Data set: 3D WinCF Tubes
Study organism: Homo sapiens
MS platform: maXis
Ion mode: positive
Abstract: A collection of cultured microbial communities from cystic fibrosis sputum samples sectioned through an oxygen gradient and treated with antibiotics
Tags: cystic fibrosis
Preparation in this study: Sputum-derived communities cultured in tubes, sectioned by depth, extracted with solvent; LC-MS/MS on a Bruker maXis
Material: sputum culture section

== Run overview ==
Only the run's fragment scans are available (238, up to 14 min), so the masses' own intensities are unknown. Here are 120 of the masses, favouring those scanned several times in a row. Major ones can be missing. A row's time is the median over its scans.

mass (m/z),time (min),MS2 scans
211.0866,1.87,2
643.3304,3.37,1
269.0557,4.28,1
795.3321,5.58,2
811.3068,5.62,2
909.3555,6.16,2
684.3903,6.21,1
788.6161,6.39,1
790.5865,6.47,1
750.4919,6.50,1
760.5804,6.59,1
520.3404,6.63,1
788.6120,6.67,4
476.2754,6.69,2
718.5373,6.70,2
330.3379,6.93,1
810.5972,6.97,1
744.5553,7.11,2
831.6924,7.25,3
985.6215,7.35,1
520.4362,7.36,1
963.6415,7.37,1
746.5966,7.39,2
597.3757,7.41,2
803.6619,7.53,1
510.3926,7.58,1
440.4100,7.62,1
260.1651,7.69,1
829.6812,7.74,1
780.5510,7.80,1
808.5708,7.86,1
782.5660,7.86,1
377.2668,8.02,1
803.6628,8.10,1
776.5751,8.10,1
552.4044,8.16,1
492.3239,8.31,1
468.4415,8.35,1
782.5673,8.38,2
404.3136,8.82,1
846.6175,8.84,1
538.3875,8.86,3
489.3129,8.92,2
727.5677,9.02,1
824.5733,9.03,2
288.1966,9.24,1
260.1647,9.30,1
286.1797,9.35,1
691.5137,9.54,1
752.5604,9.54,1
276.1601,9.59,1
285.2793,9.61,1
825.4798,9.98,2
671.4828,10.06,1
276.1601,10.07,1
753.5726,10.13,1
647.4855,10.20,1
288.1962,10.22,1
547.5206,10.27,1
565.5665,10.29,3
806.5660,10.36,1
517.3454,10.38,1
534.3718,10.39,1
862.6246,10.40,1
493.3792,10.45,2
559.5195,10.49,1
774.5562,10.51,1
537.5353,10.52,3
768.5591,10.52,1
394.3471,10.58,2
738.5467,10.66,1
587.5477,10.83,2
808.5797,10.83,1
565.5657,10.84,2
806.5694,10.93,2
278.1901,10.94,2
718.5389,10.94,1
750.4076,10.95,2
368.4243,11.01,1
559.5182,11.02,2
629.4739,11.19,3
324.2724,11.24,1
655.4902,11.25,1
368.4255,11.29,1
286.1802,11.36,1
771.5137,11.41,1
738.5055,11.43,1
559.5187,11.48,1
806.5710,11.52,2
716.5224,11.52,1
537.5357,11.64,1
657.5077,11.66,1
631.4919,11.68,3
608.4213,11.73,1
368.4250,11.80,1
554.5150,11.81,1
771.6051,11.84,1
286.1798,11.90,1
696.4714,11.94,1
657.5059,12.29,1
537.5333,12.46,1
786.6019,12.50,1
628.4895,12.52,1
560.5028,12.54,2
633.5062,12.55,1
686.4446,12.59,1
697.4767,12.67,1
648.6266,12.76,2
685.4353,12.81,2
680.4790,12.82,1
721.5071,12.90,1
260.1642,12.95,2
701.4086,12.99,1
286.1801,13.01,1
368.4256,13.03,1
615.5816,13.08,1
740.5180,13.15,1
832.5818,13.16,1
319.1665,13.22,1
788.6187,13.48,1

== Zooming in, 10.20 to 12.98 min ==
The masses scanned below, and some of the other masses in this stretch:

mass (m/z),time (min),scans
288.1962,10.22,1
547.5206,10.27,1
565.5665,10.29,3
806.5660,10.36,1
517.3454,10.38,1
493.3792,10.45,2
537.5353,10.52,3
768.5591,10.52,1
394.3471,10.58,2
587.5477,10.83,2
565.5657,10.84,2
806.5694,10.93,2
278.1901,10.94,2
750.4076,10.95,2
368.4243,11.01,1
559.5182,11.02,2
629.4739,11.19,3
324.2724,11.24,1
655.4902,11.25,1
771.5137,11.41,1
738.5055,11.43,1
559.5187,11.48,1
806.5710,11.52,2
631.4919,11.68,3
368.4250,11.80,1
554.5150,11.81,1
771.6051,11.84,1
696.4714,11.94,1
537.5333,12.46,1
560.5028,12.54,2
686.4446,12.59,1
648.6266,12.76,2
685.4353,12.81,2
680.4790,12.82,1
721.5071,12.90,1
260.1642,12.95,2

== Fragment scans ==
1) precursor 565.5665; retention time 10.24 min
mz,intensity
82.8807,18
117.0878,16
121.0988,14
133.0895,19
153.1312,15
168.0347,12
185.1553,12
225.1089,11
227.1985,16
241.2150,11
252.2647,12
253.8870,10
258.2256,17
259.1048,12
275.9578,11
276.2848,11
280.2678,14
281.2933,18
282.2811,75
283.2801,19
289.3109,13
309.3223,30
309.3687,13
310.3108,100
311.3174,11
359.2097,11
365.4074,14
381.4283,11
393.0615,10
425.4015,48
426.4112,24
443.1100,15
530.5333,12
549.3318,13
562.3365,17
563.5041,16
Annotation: The ion is C36H73N2O2+. This scan alone may not settle the call. Much of the strong signal is not assigned to this ion.

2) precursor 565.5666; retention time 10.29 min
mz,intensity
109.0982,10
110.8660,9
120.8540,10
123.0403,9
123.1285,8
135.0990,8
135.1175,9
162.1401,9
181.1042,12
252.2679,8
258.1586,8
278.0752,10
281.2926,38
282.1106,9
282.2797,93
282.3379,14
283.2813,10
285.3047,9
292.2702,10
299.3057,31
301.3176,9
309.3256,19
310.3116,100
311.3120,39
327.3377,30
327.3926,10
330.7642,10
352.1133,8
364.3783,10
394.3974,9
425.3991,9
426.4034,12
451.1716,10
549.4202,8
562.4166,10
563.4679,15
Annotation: Tentative composition C36H73N2O2+.
Chance of each structure for C36H72N2O2 [M+H]+: 29% N-[2-(hexadecanoylamino)ethyl]octadecanamide, CCCCCCCCCCCCCCCCCC(=O)NCCNC(=O)CCCCCCCCCCCCCCC; 8% N-[4-(hexadecanoylamino)butyl]hexadecanamide, CCCCCCCCCCCCCCCC(=O)NCCCCNC(=O)CCCCCCCCCCCCCCC; 63% not listed

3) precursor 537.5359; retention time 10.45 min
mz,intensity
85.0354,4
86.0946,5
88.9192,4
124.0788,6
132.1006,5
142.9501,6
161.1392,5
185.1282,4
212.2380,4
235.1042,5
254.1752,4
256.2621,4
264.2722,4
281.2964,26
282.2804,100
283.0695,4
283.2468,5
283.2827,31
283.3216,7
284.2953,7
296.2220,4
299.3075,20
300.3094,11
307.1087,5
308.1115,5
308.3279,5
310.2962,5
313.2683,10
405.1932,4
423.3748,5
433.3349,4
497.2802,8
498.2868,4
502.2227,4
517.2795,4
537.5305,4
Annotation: C34H69N2O2+; most likely C34H68N2O2 as [M+H]+. No structure assigned. This scan alone may not settle the call.
Chance of each structure for C34H68N2O2 [M+H]+: 32% N-[2-(hexadecanoylamino)ethyl]hexadecanamide, CCCCCCCCCCCCCCCC(=O)NCCNC(=O)CCCCCCCCCCCCCCC; 68% not listed

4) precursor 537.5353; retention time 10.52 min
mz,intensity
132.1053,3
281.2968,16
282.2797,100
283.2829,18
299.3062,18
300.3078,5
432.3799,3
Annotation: C34H69N2O2+; most likely C34H68N2O2 as [M+H]+. No structure assigned. This scan alone may not settle the call.
Chance of each structure for C34H68N2O2 [M+H]+: 24% N-[2-(hexadecanoylamino)ethyl]hexadecanamide, CCCCCCCCCCCCCCCC(=O)NCCNC(=O)CCCCCCCCCCCCCCC; 3% 2-hexyl-N-[2-(2-hexyldecanoylamino)ethyl]decanamide, CCCCCCCCC(CCCCCC)C(=O)NCCNC(=O)C(CCCCCC)CCCCCCCC; 73% not listed

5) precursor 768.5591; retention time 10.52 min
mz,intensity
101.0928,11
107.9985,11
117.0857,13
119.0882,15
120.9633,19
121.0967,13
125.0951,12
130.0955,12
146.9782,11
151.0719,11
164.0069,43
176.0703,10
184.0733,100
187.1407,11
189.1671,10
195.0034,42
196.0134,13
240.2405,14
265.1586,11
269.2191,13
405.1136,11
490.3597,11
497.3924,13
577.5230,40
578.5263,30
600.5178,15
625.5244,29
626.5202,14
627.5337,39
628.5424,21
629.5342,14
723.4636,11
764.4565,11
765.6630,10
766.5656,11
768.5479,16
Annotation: Mass differences fit C2H8NO4P to 627.5337. Tentative composition C43H79NO8P+. This scan alone may not settle the call.

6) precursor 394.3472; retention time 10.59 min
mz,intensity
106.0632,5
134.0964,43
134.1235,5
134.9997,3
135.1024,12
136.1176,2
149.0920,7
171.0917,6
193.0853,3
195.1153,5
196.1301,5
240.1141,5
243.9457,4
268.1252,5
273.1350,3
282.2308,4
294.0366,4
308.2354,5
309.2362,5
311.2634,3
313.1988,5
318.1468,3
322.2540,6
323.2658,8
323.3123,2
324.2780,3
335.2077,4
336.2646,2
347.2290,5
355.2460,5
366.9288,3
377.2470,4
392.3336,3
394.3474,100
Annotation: Tentatively DODPA, CC(C)(C)CC(C)(C)c1ccc(Nc2ccc(C(C)(C)CC(C)(C)C)cc2)cc1 or a related isomer (C28H43N, [M+H]+).

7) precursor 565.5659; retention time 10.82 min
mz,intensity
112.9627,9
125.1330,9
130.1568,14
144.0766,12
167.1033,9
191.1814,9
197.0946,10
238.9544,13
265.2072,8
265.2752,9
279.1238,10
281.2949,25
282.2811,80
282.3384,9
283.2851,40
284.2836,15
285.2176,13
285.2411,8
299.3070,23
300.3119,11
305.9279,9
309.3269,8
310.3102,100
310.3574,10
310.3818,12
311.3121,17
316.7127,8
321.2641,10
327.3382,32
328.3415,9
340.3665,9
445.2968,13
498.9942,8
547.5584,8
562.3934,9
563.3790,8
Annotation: Tentative composition C36H73N2O2+.
Chance of each structure for C36H72N2O2 [M+H]+: 29% N-[2-(hexadecanoylamino)ethyl]octadecanamide, CCCCCCCCCCCCCCCCCC(=O)NCCNC(=O)CCCCCCCCCCCCCCC; 9% N-[4-(hexadecanoylamino)butyl]hexadecanamide, CCCCCCCCCCCCCCCC(=O)NCCCCNC(=O)CCCCCCCCCCCCCCC; 62% not listed

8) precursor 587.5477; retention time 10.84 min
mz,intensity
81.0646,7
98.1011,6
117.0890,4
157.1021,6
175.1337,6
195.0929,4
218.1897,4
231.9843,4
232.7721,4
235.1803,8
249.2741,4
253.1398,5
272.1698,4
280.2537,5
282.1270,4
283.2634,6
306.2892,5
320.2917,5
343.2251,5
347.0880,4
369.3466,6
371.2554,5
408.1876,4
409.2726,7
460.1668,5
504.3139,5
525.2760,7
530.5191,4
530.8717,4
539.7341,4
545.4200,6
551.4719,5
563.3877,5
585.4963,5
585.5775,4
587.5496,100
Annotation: Tentative composition C36H72N2NaO2+. This ion alone may not settle the call.

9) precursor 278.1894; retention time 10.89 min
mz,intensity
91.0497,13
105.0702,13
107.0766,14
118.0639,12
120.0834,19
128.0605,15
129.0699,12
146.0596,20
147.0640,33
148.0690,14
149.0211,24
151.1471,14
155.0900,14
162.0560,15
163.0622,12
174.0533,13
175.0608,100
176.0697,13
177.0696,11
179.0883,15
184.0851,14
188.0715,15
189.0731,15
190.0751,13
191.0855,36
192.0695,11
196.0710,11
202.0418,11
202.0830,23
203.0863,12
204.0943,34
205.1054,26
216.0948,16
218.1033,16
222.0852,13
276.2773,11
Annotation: Tentative composition C20H24N+. Much of the strong signal is not assigned to this ion.

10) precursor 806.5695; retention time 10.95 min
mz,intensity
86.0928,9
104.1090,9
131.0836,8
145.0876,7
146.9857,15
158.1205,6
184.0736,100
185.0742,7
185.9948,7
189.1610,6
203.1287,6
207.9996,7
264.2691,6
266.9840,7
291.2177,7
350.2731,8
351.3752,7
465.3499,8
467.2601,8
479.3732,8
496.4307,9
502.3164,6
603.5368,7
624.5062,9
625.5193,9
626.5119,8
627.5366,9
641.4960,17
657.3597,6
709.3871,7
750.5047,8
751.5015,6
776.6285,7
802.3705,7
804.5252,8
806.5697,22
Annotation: C46H81NO8P+; most likely C46H80NO8P as [M+H]+. No structure assigned.

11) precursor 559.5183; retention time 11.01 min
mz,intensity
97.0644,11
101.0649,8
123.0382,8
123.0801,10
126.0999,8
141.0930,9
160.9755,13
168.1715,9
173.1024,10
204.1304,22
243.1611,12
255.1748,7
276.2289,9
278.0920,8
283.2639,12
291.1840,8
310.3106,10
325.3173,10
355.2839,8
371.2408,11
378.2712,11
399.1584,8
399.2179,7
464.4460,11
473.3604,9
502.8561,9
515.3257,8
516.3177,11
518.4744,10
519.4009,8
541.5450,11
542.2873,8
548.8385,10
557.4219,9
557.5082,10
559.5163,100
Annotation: The ion is C34H68N2NaO2+. This ion alone may not settle the call.

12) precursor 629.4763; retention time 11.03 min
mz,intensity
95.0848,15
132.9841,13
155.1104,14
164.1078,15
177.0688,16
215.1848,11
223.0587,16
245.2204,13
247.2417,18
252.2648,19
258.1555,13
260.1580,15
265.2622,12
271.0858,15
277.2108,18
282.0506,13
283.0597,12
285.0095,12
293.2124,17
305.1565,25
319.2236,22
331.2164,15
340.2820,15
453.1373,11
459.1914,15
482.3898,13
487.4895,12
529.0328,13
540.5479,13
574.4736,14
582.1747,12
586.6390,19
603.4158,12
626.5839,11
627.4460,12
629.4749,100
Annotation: Tentative composition C37H66NaO6+. The call may need more than this one scan.

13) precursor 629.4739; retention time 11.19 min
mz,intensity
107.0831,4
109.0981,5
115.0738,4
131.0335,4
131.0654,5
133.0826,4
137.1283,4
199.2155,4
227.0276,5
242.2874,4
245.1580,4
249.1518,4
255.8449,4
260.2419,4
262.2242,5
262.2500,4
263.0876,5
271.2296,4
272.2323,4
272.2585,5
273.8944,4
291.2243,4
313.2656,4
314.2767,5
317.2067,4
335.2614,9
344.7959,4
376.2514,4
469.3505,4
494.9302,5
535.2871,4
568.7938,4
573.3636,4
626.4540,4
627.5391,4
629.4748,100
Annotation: Tentative composition C37H66NaO6+. This ion alone may not settle the call.

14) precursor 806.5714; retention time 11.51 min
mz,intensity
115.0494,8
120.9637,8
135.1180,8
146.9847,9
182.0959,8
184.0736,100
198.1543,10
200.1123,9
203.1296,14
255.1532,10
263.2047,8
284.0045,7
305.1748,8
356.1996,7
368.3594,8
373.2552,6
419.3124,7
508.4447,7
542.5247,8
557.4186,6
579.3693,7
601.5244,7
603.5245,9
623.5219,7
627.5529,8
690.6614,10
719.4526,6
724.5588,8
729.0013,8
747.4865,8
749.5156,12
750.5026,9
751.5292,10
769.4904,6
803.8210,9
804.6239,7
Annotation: Likely the lipid PC 38:6 (C46H80NO8P, [M+H]+).

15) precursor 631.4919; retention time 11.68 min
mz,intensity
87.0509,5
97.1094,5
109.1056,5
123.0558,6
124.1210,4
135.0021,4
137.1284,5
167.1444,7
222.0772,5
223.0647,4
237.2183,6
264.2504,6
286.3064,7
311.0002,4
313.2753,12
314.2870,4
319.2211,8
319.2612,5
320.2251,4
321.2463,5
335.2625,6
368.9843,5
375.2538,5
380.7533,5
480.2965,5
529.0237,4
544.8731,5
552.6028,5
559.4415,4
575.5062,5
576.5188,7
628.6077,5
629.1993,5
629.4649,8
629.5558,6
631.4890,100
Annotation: Tentative composition C39H67O6+. This scan alone may not settle the call.

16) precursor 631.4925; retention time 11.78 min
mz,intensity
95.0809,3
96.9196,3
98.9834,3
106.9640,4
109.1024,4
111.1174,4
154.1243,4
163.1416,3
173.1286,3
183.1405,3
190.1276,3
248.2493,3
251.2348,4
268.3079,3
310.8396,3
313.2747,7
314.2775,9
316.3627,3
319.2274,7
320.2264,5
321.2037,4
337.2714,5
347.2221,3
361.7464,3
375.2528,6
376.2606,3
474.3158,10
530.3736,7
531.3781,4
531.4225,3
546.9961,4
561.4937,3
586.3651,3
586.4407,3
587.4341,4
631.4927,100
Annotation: Tentative composition C37H68NaO6+. This ion alone may not settle the call.

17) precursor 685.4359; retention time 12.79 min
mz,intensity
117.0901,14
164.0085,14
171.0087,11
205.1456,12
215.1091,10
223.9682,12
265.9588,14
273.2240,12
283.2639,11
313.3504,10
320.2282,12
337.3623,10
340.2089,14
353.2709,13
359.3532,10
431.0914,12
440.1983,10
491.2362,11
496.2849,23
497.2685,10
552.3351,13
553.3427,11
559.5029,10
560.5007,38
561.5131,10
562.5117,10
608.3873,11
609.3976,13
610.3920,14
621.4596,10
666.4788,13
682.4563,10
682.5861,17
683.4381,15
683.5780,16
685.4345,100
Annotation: Tentative composition C42H63NaO4P+. This ion alone may not settle the call.

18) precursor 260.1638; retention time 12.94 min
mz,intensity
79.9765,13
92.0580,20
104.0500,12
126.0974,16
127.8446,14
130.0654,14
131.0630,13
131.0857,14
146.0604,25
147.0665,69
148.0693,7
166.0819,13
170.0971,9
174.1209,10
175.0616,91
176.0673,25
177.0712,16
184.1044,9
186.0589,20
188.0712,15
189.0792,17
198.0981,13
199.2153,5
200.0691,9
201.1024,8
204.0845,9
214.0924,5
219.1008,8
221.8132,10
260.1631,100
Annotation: Likely 2-heptyl-3-hydroxy-4(1H)-Quinolone, CCCCCCCc1nc2ccccc2c(O)c1O or a close isomer (C16H21NO2, [M+H]+).
Chance of each structure for C16H21NO2 [M+H]+: 43% 2-heptyl-3-hydroxy-4(1H)-Quinolone, CCCCCCCc1nc2ccccc2c(O)c1O; 57% not listed

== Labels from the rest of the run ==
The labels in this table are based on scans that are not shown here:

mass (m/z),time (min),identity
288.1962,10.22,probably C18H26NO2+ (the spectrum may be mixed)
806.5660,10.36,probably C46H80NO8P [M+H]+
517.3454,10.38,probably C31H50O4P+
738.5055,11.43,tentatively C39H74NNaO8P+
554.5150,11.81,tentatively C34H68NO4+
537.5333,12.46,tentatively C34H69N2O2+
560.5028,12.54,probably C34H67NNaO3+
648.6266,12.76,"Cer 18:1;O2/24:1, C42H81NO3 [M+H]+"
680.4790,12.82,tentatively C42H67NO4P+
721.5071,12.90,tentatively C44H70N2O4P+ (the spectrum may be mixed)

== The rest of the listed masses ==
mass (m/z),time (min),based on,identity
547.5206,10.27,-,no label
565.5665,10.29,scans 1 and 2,probably C36H73N2O2+ (the spectrum may be mixed)
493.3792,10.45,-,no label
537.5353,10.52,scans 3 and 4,probably C34H68N2O2 [M+H]+
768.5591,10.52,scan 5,tentatively C43H79NO8P+
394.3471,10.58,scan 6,"tentatively DODPA or an isomer, C28H43N [M+H]+, usually a lab contaminant"
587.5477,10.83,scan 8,tentatively C36H72N2NaO2+
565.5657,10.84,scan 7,tentatively C36H73N2O2+
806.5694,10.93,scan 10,probably C46H80NO8P [M+H]+
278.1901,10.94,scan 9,tentatively C20H24N+ (the spectrum may be mixed)
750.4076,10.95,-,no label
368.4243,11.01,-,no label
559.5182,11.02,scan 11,probably C34H68N2NaO2+
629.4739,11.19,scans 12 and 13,tentatively C37H66NaO6+
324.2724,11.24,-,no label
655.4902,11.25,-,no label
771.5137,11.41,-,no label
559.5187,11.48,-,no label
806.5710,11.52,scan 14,"likely PC 38:6, C46H80NO8P [M+H]+"
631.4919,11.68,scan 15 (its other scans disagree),tentatively C39H67O6+
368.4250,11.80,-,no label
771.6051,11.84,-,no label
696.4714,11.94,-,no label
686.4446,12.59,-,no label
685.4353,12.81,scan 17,tentatively C42H63NaO4P+
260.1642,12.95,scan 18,"likely 2-heptyl-3-hydroxy-4(1H)-Quinolone or an isomer, C16H21NO2 [M+H]+"